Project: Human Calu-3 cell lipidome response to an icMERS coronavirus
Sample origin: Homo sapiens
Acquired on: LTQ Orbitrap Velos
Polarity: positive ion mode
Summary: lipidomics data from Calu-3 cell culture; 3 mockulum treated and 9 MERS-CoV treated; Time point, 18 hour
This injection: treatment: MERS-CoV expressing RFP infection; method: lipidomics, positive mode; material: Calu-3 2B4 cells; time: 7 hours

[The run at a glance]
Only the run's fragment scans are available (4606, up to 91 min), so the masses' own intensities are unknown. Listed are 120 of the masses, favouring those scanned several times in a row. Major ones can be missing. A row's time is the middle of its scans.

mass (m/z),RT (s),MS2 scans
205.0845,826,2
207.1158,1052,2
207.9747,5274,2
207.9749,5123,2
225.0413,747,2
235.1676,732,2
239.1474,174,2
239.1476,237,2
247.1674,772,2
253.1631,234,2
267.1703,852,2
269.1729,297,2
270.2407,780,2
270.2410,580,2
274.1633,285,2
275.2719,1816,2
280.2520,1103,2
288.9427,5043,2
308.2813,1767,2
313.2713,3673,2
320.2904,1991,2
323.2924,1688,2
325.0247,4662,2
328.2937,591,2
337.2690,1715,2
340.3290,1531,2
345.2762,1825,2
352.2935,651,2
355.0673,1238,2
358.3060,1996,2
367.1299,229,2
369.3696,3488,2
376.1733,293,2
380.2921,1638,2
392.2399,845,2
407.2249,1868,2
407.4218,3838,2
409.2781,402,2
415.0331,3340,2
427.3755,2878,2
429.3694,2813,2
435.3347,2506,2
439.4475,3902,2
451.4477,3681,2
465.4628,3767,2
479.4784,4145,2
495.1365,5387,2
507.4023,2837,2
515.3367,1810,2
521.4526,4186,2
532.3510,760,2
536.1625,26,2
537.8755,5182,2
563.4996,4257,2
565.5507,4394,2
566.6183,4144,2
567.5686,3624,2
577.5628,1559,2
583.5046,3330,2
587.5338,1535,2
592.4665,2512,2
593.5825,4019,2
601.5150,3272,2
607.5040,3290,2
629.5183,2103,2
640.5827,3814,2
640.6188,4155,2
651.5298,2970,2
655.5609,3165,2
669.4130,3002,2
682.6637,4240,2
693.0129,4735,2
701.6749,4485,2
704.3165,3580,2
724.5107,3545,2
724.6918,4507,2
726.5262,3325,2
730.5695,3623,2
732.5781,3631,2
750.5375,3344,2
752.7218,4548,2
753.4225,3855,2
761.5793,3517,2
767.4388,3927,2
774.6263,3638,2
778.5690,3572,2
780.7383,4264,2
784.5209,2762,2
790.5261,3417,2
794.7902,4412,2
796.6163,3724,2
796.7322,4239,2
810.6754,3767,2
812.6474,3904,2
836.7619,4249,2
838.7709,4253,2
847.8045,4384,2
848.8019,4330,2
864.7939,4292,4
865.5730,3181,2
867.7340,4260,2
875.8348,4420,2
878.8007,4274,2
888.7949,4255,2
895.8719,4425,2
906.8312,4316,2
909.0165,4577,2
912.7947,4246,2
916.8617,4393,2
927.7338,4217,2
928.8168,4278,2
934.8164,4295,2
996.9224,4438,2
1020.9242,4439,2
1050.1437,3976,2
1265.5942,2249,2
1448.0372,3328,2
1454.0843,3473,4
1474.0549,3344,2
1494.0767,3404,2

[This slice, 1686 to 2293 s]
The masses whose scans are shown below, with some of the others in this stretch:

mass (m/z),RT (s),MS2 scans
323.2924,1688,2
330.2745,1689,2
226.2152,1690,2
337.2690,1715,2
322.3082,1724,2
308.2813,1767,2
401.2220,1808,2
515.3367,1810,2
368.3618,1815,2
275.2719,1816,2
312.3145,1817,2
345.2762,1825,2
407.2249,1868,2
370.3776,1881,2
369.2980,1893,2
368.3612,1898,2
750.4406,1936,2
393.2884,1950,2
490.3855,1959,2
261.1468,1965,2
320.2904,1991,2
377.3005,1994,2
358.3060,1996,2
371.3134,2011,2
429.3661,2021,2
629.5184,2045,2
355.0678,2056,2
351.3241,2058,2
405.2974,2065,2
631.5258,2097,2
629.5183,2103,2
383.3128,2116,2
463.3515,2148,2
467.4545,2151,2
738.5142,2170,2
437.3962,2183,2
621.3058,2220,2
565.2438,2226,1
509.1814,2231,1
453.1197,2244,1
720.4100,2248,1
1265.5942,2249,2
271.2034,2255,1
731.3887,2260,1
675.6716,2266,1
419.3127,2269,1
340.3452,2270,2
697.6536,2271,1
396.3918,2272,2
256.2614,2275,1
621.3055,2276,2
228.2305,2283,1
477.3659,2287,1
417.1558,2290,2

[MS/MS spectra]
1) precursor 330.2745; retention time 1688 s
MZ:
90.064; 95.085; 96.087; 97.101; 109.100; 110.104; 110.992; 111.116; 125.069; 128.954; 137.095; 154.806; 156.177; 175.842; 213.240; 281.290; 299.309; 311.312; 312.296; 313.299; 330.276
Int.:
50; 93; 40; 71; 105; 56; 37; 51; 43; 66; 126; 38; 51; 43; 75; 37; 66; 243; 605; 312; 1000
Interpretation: Ion formula C20H37NNaO+; adduct and structure open. This ion alone may not settle the call.

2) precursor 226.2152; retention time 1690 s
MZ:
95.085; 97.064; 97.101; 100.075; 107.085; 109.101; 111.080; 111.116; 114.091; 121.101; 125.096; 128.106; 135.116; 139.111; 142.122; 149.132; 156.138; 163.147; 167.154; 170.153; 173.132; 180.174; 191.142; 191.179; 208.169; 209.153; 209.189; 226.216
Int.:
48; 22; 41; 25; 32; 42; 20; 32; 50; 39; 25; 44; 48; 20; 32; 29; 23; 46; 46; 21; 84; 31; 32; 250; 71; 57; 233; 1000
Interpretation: A weak lead: FA 14:1 amide, C14H27NO, [M+H]+.
Assigned peaks: 95.085: C7H11+ | 97.064: C6H9O+ | 97.101: C7H13+ | 100.075: C5H10NO+ | 107.085: C8H11+ | 109.101: C8H13+ | 111.080: C7H11O+ | 111.116: C8H15+ | 114.091: C6H12NO+ | 121.101: C9H13+ | 125.096: C8H13O+ | 128.106: C7H14NO+ (C7H14 lost) | 139.111: C9H15O+ (C5H13N lost) | 142.122: C8H16NO+ (C6H12 lost) | 149.132: C11H17+ | 156.138: C9H18NO+ (C5H10 lost) | 163.147: C12H19+ | 170.153: C10H20NO+ (C4H8 lost) | 180.174: C12H22N+ (C2H6O lost) | 191.179: C14H23+ (H2O + NH3 lost) | 209.189: C14H25O+ (NH3 lost) | 226.216: C14H28NO+ (precursor)

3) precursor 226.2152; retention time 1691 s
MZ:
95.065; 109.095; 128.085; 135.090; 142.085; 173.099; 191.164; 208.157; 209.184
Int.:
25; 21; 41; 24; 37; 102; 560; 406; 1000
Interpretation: Ion formula C14H28NO+; adduct and structure open. This scan alone may not settle the call. Some main peaks are unassigned, so the spectrum may be mixed.

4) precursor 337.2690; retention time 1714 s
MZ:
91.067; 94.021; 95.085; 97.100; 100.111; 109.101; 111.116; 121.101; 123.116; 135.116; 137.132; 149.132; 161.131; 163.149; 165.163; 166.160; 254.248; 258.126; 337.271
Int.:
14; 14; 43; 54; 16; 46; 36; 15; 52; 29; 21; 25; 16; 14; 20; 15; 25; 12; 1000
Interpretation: Ion formula probably C19H38NaO3+. This ion alone may not settle the call.
Assigned peaks: 95.085: C7H11+ | 97.100: C7H13+ | 109.101: C8H13+ | 111.116: C8H15+ | 121.101: C9H13+ | 123.116: C9H15+ | 135.116: C10H15+ | 137.132: C10H17+ | 149.132: C11H17+ | 165.163: C12H21+ | 337.271: C19H38NaO3+ (precursor)

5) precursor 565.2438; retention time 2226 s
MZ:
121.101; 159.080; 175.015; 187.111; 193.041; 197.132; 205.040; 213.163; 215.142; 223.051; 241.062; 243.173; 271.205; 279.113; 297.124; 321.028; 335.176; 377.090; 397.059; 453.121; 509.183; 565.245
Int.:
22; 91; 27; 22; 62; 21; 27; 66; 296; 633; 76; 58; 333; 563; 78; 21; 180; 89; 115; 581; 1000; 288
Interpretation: Ion formula probably C29H43O7P2+.
Assigned peaks: 159.080: C11H11O+ | 213.163: C16H21+ | 215.142: C15H19O+ | 223.051: C11H12O3P+ | 241.062: C11H14O4P+ | 243.173: C17H23O+ | 271.205: C19H27O+ | 279.113: C15H20O3P+ | 297.124: C15H22O4P+ | 335.176: C19H28O3P+ | 377.090: C15H23O7P2+ | 397.059: C17H19O7P2+ | 453.121: C21H27O7P2+ | 509.183: C25H35O7P2+ (C4H8 lost) | 565.245: C29H43O7P2+ (precursor)

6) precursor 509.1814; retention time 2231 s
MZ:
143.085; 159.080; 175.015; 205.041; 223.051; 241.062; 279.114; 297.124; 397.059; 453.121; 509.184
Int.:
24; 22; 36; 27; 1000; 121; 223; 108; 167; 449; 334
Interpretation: Likely metal adduct ion.

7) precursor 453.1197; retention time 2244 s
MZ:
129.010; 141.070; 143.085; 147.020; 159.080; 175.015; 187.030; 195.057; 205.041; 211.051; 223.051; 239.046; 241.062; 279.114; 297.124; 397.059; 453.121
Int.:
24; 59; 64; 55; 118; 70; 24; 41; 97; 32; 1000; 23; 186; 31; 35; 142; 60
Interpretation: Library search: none. Tentative formulas, best first: C21H27O7P2+, score 0.17. Mass differences fit C4H8 to 397.059. Low-mass fragments fit 143.085 C11H11+, 141.070 C11H9+.

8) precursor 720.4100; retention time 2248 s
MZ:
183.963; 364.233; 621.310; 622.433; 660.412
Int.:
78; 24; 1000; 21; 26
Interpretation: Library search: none. Tentative formulas, best first: C39H64NO7P2+, score 0.13; C35H62NO14+, score 0.09.

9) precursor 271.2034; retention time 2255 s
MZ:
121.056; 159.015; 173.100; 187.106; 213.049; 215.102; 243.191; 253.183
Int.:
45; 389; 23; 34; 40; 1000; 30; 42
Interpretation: Ion formula probably C19H27O+. The call may need more than this one scan. Some main peaks are unassigned, so the spectrum may be mixed.

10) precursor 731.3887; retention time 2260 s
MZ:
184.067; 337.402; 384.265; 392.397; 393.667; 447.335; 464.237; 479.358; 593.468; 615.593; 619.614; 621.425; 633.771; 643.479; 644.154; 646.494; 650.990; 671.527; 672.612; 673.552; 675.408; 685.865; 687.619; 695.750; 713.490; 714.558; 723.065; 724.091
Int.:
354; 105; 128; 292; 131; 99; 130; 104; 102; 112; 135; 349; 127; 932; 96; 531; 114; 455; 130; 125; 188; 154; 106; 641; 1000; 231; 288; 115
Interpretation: Ion formula probably C38H60NaO12+. This scan alone may not settle the call. Some main peaks are unassigned, so the spectrum may be mixed.

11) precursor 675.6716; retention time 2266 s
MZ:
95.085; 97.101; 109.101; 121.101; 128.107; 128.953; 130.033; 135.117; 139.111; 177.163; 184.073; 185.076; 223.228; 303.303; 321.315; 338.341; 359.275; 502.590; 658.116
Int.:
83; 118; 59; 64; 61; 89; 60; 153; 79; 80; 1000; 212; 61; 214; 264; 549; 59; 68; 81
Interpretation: Possibly a dimer of the ion at 338.341. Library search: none. No formula scored well. Low-mass fragments fit 135.117 C10H15+, 128.107 C7H14NO+, 121.101 C9H13+, 109.101 C8H13+, 97.101 C7H13+, 95.085 C7H11+.

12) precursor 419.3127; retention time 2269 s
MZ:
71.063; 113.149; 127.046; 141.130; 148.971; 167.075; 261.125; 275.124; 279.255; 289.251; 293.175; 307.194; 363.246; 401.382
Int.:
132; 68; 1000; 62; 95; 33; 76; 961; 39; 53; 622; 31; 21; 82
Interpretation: Ion formula C26H43O4+; adduct and structure open. This scan alone may not settle the call. Some main peaks are unassigned, so the spectrum may be mixed.

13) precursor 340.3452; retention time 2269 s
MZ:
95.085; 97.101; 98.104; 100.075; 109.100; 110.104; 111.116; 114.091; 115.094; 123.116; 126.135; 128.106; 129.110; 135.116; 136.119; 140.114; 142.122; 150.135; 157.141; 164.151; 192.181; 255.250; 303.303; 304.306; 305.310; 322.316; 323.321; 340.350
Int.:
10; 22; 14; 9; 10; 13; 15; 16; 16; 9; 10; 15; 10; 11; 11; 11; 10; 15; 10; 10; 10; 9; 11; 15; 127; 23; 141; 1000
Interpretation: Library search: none. No formula scored well. Mass differences fit NH3 to 323.321, H2O + NH3 to 305.310. Low-mass fragments fit 135.116 C10H15+, 128.106 C7H14NO+, 123.116 C9H15+, 114.091 C6H12NO+, 111.116 C8H15+, 109.100 C8H13+, 97.101 C7H13+, 95.085 C7H11+.

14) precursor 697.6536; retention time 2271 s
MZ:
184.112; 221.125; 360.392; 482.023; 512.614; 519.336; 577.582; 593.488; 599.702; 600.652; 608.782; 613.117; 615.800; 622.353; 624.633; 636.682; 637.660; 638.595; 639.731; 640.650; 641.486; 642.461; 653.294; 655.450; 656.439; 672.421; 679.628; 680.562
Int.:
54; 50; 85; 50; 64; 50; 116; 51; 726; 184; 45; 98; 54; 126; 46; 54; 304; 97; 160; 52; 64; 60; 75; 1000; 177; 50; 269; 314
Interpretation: Ion formula probably C44H86N2NaO2+. This ion alone may not settle the call. Some main peaks are unassigned, so the spectrum may be mixed.

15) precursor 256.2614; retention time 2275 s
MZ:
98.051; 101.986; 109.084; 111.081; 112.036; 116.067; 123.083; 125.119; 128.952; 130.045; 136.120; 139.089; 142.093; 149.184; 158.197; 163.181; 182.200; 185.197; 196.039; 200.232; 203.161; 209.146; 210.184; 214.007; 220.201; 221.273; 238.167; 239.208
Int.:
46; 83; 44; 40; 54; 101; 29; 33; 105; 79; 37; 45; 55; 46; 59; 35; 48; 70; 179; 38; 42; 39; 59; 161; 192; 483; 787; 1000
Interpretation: Ion formula probably C16H34NO+. Some main peaks are unassigned, so the spectrum may be mixed.

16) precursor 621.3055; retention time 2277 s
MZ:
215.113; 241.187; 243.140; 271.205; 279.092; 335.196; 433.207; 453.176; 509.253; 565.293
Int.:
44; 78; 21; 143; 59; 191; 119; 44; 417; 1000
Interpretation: Ion formula C33H51O7P2+; adduct and structure open. This scan alone may not settle the call.

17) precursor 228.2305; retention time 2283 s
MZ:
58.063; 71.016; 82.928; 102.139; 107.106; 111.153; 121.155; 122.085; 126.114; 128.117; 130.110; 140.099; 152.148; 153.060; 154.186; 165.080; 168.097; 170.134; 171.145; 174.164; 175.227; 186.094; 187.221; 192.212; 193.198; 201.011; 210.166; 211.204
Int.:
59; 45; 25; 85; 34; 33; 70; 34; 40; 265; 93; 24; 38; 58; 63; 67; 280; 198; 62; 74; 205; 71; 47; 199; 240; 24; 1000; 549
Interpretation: Ion formula probably C14H30NO+. Some main peaks are unassigned, so the spectrum may be mixed.

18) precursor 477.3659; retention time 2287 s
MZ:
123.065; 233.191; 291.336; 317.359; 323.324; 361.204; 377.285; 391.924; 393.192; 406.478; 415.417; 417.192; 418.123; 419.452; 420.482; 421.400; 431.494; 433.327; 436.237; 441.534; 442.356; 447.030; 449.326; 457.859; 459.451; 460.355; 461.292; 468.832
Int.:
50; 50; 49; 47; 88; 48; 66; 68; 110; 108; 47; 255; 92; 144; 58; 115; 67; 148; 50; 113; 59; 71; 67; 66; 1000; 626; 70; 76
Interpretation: Ion formula probably C28H49N2O4+. This scan alone may not settle the call.

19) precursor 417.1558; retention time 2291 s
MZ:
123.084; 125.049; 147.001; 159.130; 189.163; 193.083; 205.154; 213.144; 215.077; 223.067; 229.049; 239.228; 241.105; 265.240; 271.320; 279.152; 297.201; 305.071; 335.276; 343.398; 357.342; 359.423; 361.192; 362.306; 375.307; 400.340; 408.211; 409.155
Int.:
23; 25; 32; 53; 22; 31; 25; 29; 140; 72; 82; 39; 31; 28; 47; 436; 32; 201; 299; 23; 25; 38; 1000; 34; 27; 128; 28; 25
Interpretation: Ion formula probably C19H31O6P2+. This scan alone may not settle the call.

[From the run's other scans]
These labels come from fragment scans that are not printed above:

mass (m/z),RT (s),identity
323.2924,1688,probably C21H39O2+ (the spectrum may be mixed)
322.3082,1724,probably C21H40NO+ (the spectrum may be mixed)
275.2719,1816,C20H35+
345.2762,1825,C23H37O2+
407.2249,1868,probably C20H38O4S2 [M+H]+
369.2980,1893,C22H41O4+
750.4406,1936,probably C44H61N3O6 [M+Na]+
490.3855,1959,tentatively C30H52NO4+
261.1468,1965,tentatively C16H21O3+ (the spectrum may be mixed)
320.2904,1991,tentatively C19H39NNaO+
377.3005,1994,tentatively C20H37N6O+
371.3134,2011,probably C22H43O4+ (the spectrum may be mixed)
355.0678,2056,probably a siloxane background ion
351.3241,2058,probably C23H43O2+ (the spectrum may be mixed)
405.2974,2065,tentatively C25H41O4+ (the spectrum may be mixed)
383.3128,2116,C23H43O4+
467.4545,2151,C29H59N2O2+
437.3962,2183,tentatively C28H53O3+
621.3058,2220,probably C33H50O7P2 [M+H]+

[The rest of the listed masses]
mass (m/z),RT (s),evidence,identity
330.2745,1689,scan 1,probably C20H37NNaO+
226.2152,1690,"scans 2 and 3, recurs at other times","tentatively FA 14:1 amide, C14H27NO [M+H]+ (perhaps background, or a peak's tail)"
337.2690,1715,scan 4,tentatively C19H38NaO3+
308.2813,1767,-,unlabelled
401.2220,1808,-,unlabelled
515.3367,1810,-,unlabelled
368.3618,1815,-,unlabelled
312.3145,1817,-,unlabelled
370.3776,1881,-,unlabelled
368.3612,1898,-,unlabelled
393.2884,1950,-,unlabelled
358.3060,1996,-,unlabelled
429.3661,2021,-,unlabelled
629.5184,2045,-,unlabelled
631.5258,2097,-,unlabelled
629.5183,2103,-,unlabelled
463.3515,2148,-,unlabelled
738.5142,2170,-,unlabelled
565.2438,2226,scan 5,tentatively C29H43O7P2+
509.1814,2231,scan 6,probably a metal adduct ion
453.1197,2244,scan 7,unlabelled
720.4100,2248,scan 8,unlabelled
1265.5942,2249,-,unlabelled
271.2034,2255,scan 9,tentatively C19H27O+ (the spectrum may be mixed)
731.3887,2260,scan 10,tentatively C38H60NaO12+ (the spectrum may be mixed)
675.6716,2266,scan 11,unlabelled
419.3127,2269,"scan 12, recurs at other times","probably C26H43O4+ (the spectrum may be mixed) (perhaps background, or a peak's tail)"
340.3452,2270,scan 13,unlabelled
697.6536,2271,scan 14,tentatively C44H86N2NaO2+ (the spectrum may be mixed)
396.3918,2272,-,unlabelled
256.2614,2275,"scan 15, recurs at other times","tentatively C16H34NO+ (the spectrum may be mixed) (perhaps background, or a peak's tail)"
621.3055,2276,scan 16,probably C33H51O7P2+
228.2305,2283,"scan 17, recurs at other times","tentatively C14H30NO+ (the spectrum may be mixed) (perhaps background, or a peak's tail)"
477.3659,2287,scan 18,tentatively C28H49N2O4+
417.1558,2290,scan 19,tentatively C19H31O6P2+